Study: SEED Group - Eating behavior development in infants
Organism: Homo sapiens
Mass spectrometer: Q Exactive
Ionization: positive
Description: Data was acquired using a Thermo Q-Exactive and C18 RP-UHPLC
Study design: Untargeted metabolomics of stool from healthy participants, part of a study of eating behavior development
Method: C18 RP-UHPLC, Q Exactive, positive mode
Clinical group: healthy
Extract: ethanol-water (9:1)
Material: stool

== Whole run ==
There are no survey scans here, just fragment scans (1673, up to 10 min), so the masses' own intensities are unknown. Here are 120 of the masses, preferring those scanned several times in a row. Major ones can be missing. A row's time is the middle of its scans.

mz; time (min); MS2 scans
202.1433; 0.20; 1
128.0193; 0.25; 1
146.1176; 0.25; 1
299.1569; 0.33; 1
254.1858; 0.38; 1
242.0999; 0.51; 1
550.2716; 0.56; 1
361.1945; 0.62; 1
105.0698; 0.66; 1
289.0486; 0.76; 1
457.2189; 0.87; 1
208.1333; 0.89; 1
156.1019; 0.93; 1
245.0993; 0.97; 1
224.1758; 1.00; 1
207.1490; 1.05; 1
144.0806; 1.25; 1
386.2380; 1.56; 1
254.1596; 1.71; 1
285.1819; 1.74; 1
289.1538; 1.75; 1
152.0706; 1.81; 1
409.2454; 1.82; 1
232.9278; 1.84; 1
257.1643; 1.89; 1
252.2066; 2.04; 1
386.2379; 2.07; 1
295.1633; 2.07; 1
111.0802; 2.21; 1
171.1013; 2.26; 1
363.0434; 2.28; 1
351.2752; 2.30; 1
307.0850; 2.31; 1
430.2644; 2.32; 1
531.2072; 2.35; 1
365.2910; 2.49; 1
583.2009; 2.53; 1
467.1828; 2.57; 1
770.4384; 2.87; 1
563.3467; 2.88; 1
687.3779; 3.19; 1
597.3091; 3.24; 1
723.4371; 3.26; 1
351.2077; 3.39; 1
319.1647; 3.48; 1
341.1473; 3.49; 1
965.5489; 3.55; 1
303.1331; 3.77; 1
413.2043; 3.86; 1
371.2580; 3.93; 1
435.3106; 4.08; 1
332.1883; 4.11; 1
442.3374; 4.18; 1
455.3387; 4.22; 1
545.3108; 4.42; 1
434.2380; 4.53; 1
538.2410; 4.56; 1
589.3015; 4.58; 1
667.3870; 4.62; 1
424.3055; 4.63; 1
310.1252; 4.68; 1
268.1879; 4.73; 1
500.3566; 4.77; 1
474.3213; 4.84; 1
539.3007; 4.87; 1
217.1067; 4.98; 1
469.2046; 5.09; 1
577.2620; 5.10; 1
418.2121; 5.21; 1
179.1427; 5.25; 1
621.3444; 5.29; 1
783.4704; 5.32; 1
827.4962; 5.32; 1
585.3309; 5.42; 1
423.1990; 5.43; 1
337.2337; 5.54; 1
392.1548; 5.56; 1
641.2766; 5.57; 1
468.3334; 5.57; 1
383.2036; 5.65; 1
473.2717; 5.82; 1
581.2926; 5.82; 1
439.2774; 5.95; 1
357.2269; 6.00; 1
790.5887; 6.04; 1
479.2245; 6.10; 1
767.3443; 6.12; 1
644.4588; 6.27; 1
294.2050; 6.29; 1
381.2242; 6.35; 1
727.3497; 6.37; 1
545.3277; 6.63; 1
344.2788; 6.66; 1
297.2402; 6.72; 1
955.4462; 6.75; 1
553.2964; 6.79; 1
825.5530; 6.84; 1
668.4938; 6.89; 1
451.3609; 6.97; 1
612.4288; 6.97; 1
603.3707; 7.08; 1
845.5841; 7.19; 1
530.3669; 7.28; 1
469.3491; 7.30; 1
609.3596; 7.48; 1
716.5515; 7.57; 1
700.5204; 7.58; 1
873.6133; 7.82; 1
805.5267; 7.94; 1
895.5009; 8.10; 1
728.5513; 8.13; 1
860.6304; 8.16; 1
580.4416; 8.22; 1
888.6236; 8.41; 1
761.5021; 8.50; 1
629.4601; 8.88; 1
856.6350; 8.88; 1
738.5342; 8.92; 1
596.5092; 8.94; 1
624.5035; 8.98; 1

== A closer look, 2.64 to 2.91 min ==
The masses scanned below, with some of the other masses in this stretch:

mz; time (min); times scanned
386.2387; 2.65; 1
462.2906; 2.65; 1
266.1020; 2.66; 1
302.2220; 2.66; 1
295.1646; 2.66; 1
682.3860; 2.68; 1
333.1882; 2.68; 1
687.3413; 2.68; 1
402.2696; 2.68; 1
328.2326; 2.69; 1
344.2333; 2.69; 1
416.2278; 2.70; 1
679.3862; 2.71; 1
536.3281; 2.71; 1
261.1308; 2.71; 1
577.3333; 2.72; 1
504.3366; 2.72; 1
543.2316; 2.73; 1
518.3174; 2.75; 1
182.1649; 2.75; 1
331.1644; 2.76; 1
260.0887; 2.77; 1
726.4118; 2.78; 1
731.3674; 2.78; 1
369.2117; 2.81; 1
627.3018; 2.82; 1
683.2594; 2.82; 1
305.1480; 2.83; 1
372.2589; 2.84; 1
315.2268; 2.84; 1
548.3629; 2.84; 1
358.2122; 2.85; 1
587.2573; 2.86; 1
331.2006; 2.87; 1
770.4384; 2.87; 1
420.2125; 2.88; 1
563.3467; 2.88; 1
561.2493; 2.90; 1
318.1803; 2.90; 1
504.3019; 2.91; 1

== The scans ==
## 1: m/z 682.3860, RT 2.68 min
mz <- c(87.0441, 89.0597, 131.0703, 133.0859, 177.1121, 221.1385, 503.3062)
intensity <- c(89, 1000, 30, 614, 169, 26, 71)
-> Ion C28H60NO17+, likely [M+NH4]+ of C28H56O17; structure open. Confidence 0.94. Class: Organooxygen compounds.
Structure candidates for C28H56O17 [M+NH4]+, most likely first:
  OCCOCCOCCOCCOCCOCCOCCOCCOCCOCCOCCOC1OC(CO)C(O)C(O)C1O (in silico) (16%)
  none of these (84%)
Peak formulas, by exact mass:
  87.0441: C4H7O2+
  89.0597: C4H9O2+
  177.1121: C8H17O4+
  503.3062: C22H47O12+ loss of C6H13NO5

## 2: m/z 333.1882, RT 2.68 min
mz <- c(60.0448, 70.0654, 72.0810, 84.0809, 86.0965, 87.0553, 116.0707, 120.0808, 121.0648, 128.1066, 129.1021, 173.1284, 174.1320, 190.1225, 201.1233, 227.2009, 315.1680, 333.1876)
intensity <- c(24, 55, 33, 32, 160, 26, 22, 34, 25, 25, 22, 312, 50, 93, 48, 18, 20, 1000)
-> Low-mass fragments fit 173.1284 C8H17N2O2+, 121.0648 C8H9O+, 120.0808 C8H10N+, 116.0707 C5H10NO2+, 87.0553 C3H7N2O+, 86.0965 C5H12N+, 84.0809 C5H10N+, 72.0810 C4H10N+, 70.0654 C4H8N+, 60.0448 C2H6NO+. Commonly read as 86.0965 (leucine or isoleucine immonium), 70.0654 (proline immonium), though other structures fit.

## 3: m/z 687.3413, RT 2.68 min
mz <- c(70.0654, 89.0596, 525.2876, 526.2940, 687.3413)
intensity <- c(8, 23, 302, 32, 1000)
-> Appears at about the same time as scan 1, and the two masses fit one molecule, C28H56O17, as [M+NH4]+ there and [M+Na]+ here. So this ion is probably C28H56NaO17+.
Structure candidates for C28H56O17 [M+Na]+, most likely first:
  OCCOCCOCCOCCOCCOCCOCCOCCOCCOCCOCCOC1OC(CO)C(O)C(O)C1O (in silico) (18%)
  none of these (82%)
Peak formulas, by exact mass:
  89.0596: C4H9O2+
  525.2876: C22H46NaO12+ loss of C6H10O5
  687.3413: C28H56NaO17+ (precursor)

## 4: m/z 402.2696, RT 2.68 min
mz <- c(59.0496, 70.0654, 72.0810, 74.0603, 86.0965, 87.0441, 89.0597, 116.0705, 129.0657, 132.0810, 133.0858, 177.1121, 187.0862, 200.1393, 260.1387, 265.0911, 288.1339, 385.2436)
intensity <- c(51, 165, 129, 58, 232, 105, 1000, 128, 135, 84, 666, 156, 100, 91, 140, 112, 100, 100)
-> Composition C17H40NO9+; not identified further. Confidence 0.97. Class: Organooxygen compounds. This scan alone may not settle the call.
Peak formulas, by exact mass:
  59.0496: C3H7O+
  87.0441: C4H7O2+
  89.0597: C4H9O2+
  177.1121: C8H17O4+
  385.2436: C17H37O9+ loss of NH3

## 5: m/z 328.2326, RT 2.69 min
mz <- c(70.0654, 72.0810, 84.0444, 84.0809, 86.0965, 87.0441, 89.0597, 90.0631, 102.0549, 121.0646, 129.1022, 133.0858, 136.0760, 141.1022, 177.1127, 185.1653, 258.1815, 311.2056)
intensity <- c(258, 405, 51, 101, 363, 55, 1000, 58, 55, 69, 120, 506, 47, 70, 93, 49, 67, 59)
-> Candidate ion formulas, none certain: C15H30N5O3+ 0.26. Low-mass fragments fit 141.1022 C7H13N2O+, 129.1022 C6H13N2O+, 102.0549 C4H8NO2+, 89.0597 C4H9O2+, 87.0441 C4H7O2+, 86.0965 C5H12N+, 84.0809 C5H10N+, 84.0444 C4H6NO+, 72.0810 C4H10N+, 70.0654 C4H8N+. Commonly read as 89.0597 (polyethylene glycol unit), 86.0965 (leucine or isoleucine immonium), 70.0654 (proline immonium), though other structures fit.

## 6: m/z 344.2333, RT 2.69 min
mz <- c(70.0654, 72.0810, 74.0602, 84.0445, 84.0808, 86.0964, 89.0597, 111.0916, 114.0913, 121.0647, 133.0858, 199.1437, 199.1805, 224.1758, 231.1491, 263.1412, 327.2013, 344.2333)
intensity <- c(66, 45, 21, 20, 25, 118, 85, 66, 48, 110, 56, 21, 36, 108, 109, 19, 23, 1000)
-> Tentative composition C20H30N3O2+. Confidence 0.76.
Peak formulas, by exact mass:
  70.0654: C4H8N+
  72.0810: C4H10N+
  74.0602: C3H8NO+
  84.0445: C4H6NO+
  84.0808: C5H10N+
  86.0964: C5H12N+
  111.0916: C6H11N2+
  114.0913: C6H12NO+
  121.0647: C8H9O+
  199.1437: C10H19N2O2+ loss of C10H11N
  199.1805: C11H23N2O+ loss of C9H7NO
  224.1758: C12H22N3O+ loss of C8H8O
  231.1491: C14H19N2O+ loss of C6H11NO
  344.2333: C20H30N3O2+ (precursor)

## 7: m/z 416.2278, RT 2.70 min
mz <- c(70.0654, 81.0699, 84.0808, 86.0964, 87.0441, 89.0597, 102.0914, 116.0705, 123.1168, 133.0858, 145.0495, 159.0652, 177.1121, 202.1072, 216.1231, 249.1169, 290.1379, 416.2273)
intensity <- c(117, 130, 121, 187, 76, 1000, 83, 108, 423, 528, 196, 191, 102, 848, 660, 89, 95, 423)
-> Ion C20H34NO8+, likely [M+H]+ of C20H33NO8; structure open. Confidence 0.92.
Peak formulas, by exact mass:
  70.0654: C4H8N+
  81.0699: C6H9+
  84.0808: C5H10N+
  86.0964: C5H12N+
  87.0441: C4H7O2+
  89.0597: C4H9O2+
  102.0914: C5H12NO+
  116.0705: C5H10NO2+
  123.1168: C9H15+
  145.0495: C6H9O4+
  159.0652: C7H11O4+
  177.1121: C8H17O4+
  202.1072: C9H16NO4+
  216.1231: C10H18NO4+
  416.2273: C20H34NO8+ (precursor)

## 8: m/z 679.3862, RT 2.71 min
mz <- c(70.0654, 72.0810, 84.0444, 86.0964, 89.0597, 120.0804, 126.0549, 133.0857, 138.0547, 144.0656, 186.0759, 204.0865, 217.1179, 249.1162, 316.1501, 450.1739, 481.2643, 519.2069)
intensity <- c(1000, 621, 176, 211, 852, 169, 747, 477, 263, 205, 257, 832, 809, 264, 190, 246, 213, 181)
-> Low-mass fragments fit 144.0656 C6H10NO3+, 126.0549 C6H8NO2+, 120.0804 C8H10N+, 89.0597 C4H9O2+, 86.0964 C5H12N+, 84.0444 C4H6NO+, 72.0810 C4H10N+, 70.0654 C4H8N+. Commonly read as 120.0804 (phenylalanine immonium), 89.0597 (polyethylene glycol unit), 86.0964 (leucine or isoleucine immonium), though other structures fit.

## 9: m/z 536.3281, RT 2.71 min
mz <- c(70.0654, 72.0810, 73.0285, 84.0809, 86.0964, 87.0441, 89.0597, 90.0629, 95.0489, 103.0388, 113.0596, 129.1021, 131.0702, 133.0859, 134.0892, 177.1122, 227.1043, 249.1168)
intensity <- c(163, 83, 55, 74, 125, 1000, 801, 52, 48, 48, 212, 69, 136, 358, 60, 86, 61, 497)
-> Ion C22H50NO13+, likely [M+NH4]+ of C22H46O13; structure open. This scan alone may not settle the call. Confidence 0.73.
Peak formulas, by exact mass:
  73.0285: C3H5O2+
  87.0441: C4H7O2+
  89.0597: C4H9O2+
  95.0489: C6H7O+
  103.0388: C4H7O3+
  113.0596: C6H9O2+
  131.0702: C6H11O3+
  177.1122: C8H17O4+

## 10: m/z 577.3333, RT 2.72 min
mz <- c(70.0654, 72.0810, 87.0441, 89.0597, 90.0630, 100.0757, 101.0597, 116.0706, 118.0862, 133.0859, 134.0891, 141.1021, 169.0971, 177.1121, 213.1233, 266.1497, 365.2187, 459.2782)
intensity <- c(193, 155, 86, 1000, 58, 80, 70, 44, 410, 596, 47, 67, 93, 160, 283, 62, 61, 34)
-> Ion C28H45N6O7+, likely [M+H]+ of C28H44N6O7; structure open. Confidence 0.90. Class: Polypeptides. This scan alone may not settle the call.
Structure candidates for C28H44N6O7 [M+H]+, most likely first:
  CC(N)C(=O)N1CCCC1C(=O)N1CCCC1C(=O)NC(C(=O)N1CCCC1C(=O)N1CCCC1C(=O)O)C(C)C (in silico) (15%)
  none of these (85%)
Peak formulas, by exact mass:
  70.0654: C4H8N+
  72.0810: C4H10N+
  87.0441: C4H7O2+
  100.0757: C5H10NO+
  101.0597: C5H9O2+
  116.0706: C5H10NO2+
  118.0862: C5H12NO2+
  141.1021: C7H13N2O+
  169.0971: C8H13N2O2+
  213.1233: C10H17N2O3+
  266.1497: C13H20N3O3+
  365.2187: C18H29N4O4+

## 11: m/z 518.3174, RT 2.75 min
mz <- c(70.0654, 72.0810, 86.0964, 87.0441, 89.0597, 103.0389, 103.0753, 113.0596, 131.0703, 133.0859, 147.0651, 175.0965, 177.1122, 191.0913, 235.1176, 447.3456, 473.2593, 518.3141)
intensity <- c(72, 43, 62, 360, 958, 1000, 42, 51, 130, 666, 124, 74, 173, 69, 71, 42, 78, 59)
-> Ion C22H48NO12+, likely [M+NH4]+ of C22H44O12; structure open. Confidence 0.92. Class: Carboxylic acids and derivatives.
Structure candidates for C22H44O12 [M+NH4]+, most likely first:
  CCOC(=O)COCCOCCOCCOCCOCCOCCOCCOCCOCCO (in silico) (20%)
  COC(=O)CCOCCOCCOCCOCCOCCOCCOCCOCCOCCO (3%)
  none of these (77%)
Peak formulas, by exact mass:
  87.0441: C4H7O2+
  89.0597: C4H9O2+
  103.0389: C4H7O3+
  103.0753: C5H11O2+
  113.0596: C6H9O2+
  131.0703: C6H11O3+
  147.0651: C6H11O4+
  175.0965: C8H15O4+
  177.1122: C8H17O4+
  191.0913: C8H15O5+
  235.1176: C10H19O6+
  473.2593: C20H41O12+ loss of C2H7N
  518.3141: C22H48NO12+ (precursor)

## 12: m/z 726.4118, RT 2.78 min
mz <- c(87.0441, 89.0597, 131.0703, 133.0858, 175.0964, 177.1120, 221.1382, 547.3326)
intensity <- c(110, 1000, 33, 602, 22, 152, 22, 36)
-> Ion C30H64NO18+, likely [M+NH4]+ of C30H60O18; structure open. Confidence 0.91. Class: Organooxygen compounds.
Structure candidates for C30H60O18 [M+NH4]+, most likely first:
  OCCOCCOCCOCCOCCOCCOCCOCCOCCOCCOCCOCCOC1OC(CO)C(O)C(O)C1O (in silico) (18%)
  none of these (82%)
Peak formulas, by exact mass:
  87.0441: C4H7O2+
  89.0597: C4H9O2+
  177.1120: C8H17O4+

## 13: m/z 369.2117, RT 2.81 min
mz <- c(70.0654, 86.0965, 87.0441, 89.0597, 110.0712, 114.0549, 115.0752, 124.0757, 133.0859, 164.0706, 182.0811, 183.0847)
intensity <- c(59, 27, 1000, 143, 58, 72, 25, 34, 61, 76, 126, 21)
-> Ion C17H29N4O5+, likely [M+H]+ of C17H28N4O5; structure open. Confidence 0.83. Class: Carboxylic acids and derivatives. This scan alone may not settle the call.
Peak formulas, by exact mass:
  70.0654: C4H8N+
  87.0441: C4H7O2+
  110.0712: C5H8N3+
  114.0549: C5H8NO2+
  164.0706: C9H10NO2+
  182.0811: C9H12NO3+ loss of C8H17N3O2

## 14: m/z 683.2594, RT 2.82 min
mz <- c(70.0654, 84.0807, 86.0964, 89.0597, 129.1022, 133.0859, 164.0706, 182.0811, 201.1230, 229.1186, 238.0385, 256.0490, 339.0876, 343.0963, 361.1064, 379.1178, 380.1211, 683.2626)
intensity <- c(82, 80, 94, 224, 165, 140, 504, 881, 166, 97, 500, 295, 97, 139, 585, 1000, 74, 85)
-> Candidate ion formulas, none certain: C30H45N4O10P2+ 0.17. Low-mass fragments fit 129.1022 C6H13N2O+, 89.0597 C4H9O2+, 86.0964 C5H12N+, 84.0807 C5H10N+, 70.0654 C4H8N+. Commonly read as 89.0597 (polyethylene glycol unit), though other structures fit.

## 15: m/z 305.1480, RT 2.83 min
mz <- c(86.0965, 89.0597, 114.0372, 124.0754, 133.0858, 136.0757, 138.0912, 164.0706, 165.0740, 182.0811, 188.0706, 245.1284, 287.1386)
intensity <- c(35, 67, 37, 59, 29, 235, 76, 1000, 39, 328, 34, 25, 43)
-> Composition C16H21N2O4+; not identified further. Confidence 0.99.
Peak formulas, by exact mass:
  124.0754: C7H10NO+ loss of C9H11NO3
  136.0757: C8H10NO+ loss of C8H11NO3
  138.0912: C8H12NO+ loss of C8H9NO3
  164.0706: C9H10NO2+ loss of C7H11NO2
  182.0811: C9H12NO3+ loss of C7H9NO
  287.1386: C16H19N2O3+ loss of H2O

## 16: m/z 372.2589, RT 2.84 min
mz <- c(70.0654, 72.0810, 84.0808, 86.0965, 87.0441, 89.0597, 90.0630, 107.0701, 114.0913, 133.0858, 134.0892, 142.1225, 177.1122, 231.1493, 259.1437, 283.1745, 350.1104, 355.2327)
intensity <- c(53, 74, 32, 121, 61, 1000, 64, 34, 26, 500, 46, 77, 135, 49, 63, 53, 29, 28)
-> Ion C16H38NO8+, likely [M+NH4]+ of C16H34O8; structure open. Confidence 0.93. Class: Organooxygen compounds.
Structure candidates for C16H34O8 [M+NH4]+, most likely first:
  COCCOCCOCCOCCOCCOCCOCCOC (8%)
  CC(O)COC(C)COCCOCCOCCOCCOCCO (in silico) (6%)
  OCCCOCCOCCOCCOCCOCCOCCCO (4%)
  none of these (82%)
Peak formulas, by exact mass:
  87.0441: C4H7O2+
  89.0597: C4H9O2+
  177.1122: C8H17O4+
  283.1745: C12H27O7+ loss of C4H11NO

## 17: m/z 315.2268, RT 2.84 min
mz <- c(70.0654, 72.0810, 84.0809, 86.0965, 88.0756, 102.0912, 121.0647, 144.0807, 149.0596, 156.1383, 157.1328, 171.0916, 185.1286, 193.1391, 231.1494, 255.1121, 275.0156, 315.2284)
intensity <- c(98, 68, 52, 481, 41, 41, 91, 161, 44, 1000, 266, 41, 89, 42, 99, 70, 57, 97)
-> Ion C16H31N2O4+, likely [M+H]+ of C16H30N2O4; structure open. Confidence 0.90. Class: Carboxylic acids and derivatives.
Peak formulas, by exact mass:
  70.0654: C4H8N+
  72.0810: C4H10N+
  84.0809: C5H10N+
  86.0965: C5H12N+
  88.0756: C4H10NO+
  102.0912: C5H12NO+
  121.0647: C8H9O+
  144.0807: C10H10N+
  149.0596: C9H9O2+
  156.1383: C9H18NO+ loss of C7H13NO3
  157.1328: C8H17N2O+ loss of C8H14O3
  171.0916: C11H11N2+
  185.1286: C9H17N2O2+ loss of C7H14O2
  231.1494: C14H19N2O+
  315.2284: C16H31N2O4+ (precursor)

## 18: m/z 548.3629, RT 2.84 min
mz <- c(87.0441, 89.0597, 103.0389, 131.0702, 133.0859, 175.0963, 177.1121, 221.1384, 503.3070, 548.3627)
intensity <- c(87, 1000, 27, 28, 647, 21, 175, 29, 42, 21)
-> Ion C24H54NO12+, likely [M+NH4]+ of C24H50O12; structure open. Confidence 0.95. Class: Organooxygen compounds.
Structure candidates for C24H50O12 [M+NH4]+, most likely first:
  CCOCCOCCOCCOCCOCCOCCOCCOCCOCCOCCOCCO (in silico) (13%)
  none of these (87%)
Peak formulas, by exact mass:
  87.0441: C4H7O2+
  89.0597: C4H9O2+
  177.1121: C8H17O4+
  503.3070: C22H47O12+ loss of C2H7N
  548.3627: C24H54NO12+ (precursor)

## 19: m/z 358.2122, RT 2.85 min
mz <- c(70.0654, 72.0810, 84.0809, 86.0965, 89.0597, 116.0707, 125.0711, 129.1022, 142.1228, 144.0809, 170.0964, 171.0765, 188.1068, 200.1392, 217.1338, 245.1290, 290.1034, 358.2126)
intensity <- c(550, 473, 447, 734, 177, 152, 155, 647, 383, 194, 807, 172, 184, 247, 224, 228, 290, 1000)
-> Composition C20H28N3O3+; not identified further. Another ion of the same compound would help confirm this. Confidence 0.93.
Peak formulas, by exact mass:
  70.0654: C4H8N+
  72.0810: C4H10N+
  84.0809: C5H10N+
  86.0965: C5H12N+
  116.0707: C5H10NO2+
  125.0711: C6H9N2O+
  129.1022: C6H13N2O+
  142.1228: C8H16NO+
  144.0809: C10H10N+
  170.0964: C12H12N+ loss of C8H16N2O3
  171.0765: C7H11N2O3+ loss of C13H17N
  188.1068: C12H14NO+ loss of C8H14N2O2
  200.1392: C9H18N3O2+ loss of C11H10O
  217.1338: C13H17N2O+ loss of C7H11NO2
  245.1290: C14H17N2O2+ loss of C6H11NO
  358.2126: C20H28N3O3+ (precursor)

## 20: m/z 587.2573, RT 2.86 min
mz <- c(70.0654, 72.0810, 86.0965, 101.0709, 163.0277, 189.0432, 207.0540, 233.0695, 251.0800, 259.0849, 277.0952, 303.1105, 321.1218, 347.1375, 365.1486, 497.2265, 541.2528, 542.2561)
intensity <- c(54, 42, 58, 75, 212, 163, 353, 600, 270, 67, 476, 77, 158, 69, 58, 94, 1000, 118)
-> Precursor loses CH2O2 to 541.2528. Low-mass fragments fit 101.0709 C4H9N2O+, 86.0965 C5H12N+, 70.0654 C4H8N+.

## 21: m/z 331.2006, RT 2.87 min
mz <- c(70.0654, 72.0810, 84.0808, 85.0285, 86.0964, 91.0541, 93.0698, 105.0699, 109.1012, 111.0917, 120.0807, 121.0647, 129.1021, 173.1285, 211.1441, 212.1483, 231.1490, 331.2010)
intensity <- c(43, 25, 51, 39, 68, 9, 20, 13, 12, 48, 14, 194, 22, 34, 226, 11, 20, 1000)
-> Tentative composition C19H27N2O3+. Confidence 0.63.
Peak formulas, by exact mass:
  70.0654: C4H8N+
  72.0810: C4H10N+
  84.0808: C5H10N+
  85.0285: C4H5O2+
  86.0964: C5H12N+
  91.0541: C7H7+
  93.0698: C7H9+
  105.0699: C8H9+
  109.1012: C8H13+
  111.0917: C6H11N2+
  120.0807: C8H10N+
  121.0647: C8H9O+
  129.1021: C6H13N2O+
  173.1285: C8H17N2O2+ loss of C11H10O
  211.1441: C11H19N2O2+ loss of C8H8O
  231.1490: C14H19N2O+ loss of C5H8O2
  331.2010: C19H27N2O3+ (precursor)

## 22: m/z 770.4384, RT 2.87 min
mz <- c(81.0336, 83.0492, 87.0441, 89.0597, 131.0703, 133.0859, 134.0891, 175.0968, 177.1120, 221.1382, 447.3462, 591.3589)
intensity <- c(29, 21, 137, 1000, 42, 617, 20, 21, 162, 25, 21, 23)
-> Low-mass fragments fit 89.0597 C4H9O2+, 87.0441 C4H7O2+. Commonly read as 89.0597 (polyethylene glycol unit), though other structures fit.

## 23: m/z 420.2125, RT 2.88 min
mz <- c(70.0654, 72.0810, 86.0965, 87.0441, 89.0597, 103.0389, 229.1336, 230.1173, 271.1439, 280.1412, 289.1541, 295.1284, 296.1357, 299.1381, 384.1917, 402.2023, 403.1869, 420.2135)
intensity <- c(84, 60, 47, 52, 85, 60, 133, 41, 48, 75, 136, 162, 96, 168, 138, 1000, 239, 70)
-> Ion C21H30N3O6+, likely [M+H]+ of C21H29N3O6; structure open. Confidence 0.72.
Peak formulas, by exact mass:
  70.0654: C4H8N+
  72.0810: C4H10N+
  86.0965: C5H12N+
  87.0441: C4H7O2+
  103.0389: C4H7O3+
  229.1336: C14H17N2O+ loss of C7H13NO5
  230.1173: C14H16NO2+ loss of C7H14N2O4
  271.1439: C16H19N2O2+ loss of C5H11NO4
  289.1541: C16H21N2O3+ loss of C5H9NO3
  295.1284: C14H19N2O5+ loss of C7H11NO
  299.1381: C17H19N2O3+ loss of C4H11NO3
  384.1917: C21H26N3O4+ loss of 2 H2O
  402.2023: C21H28N3O5+ loss of H2O
  403.1869: C21H27N2O6+ loss of NH3
  420.2135: C21H30N3O6+ (precursor)

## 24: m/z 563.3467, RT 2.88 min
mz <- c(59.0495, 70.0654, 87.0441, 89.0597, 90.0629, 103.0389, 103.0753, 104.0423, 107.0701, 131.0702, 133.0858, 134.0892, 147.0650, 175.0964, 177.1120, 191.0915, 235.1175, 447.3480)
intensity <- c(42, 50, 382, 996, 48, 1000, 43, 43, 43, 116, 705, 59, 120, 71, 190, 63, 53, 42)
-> Tentative composition C24H52NO13+. The selected precursor is its M+1 isotope peak. Confidence 0.56.

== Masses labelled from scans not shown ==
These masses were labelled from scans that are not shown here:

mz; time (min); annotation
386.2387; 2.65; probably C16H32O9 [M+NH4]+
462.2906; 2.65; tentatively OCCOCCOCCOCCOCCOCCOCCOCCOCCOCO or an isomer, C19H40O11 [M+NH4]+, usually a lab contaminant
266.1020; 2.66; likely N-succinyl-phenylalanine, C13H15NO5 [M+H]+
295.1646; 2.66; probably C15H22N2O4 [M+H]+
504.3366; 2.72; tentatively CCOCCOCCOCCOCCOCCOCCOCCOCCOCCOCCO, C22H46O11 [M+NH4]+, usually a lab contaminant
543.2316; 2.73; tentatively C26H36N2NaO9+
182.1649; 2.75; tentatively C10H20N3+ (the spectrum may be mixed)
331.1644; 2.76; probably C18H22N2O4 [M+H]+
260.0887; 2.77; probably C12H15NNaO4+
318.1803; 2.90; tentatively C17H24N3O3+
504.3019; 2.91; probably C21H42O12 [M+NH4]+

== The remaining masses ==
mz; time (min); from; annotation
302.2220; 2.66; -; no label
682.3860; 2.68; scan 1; probably C28H56O17 [M+NH4]+, in a PEG-type series, so probably a contaminant
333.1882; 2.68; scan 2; no label
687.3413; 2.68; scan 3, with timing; probably [M+Na]+ of the molecule that gives 682.3860 (C28H56O17), in a PEG-type series, so probably a contaminant
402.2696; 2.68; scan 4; probably C17H40NO9+
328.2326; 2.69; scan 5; no label
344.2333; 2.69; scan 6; tentatively C20H30N3O2+
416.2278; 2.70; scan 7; probably C20H33NO8 [M+H]+
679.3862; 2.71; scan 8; no label
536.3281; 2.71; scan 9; probably C22H46O13 [M+NH4]+
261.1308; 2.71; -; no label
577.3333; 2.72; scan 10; probably C28H44N6O7 [M+H]+
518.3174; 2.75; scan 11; probably C22H44O12 [M+NH4]+
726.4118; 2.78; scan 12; probably C30H60O18 [M+NH4]+, in a PEG-type series, so probably a contaminant
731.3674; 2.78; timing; probably [M+Na]+ of the molecule that gives 726.4118 (C30H60O18), in a PEG-type series, so probably a contaminant
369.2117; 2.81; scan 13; probably C17H28N4O5 [M+H]+
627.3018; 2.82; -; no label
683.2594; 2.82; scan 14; no label
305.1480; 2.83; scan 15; C16H21N2O4+
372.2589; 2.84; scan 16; probably C16H34O8 [M+NH4]+
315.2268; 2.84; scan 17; probably C16H30N2O4 [M+H]+
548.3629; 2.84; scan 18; probably C24H50O12 [M+NH4]+, in a PEG-type series, so probably a contaminant
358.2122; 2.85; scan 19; probably C20H28N3O3+
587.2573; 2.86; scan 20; no label
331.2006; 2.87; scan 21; tentatively C19H27N2O3+
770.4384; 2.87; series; probably an ethoxylated polymer, one of a series with steps of C2H4O
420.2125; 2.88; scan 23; probably C21H29N3O6 [M+H]+
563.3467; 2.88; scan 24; perhaps an isotope peak of C24H52NO13+
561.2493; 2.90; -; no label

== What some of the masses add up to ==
- At 2.68 min, 2 masses probably come from one molecule, C28H56O17, in a PEG-type series, so probably a contaminant: 682.3860 [M+NH4]+ and 687.3413 [M+Na]+.
- At 2.78 min, 2 masses probably come from one molecule, C30H60O18, in a PEG-type series, so probably a contaminant: 726.4118 [M+NH4]+ and 731.3674 [M+Na]+.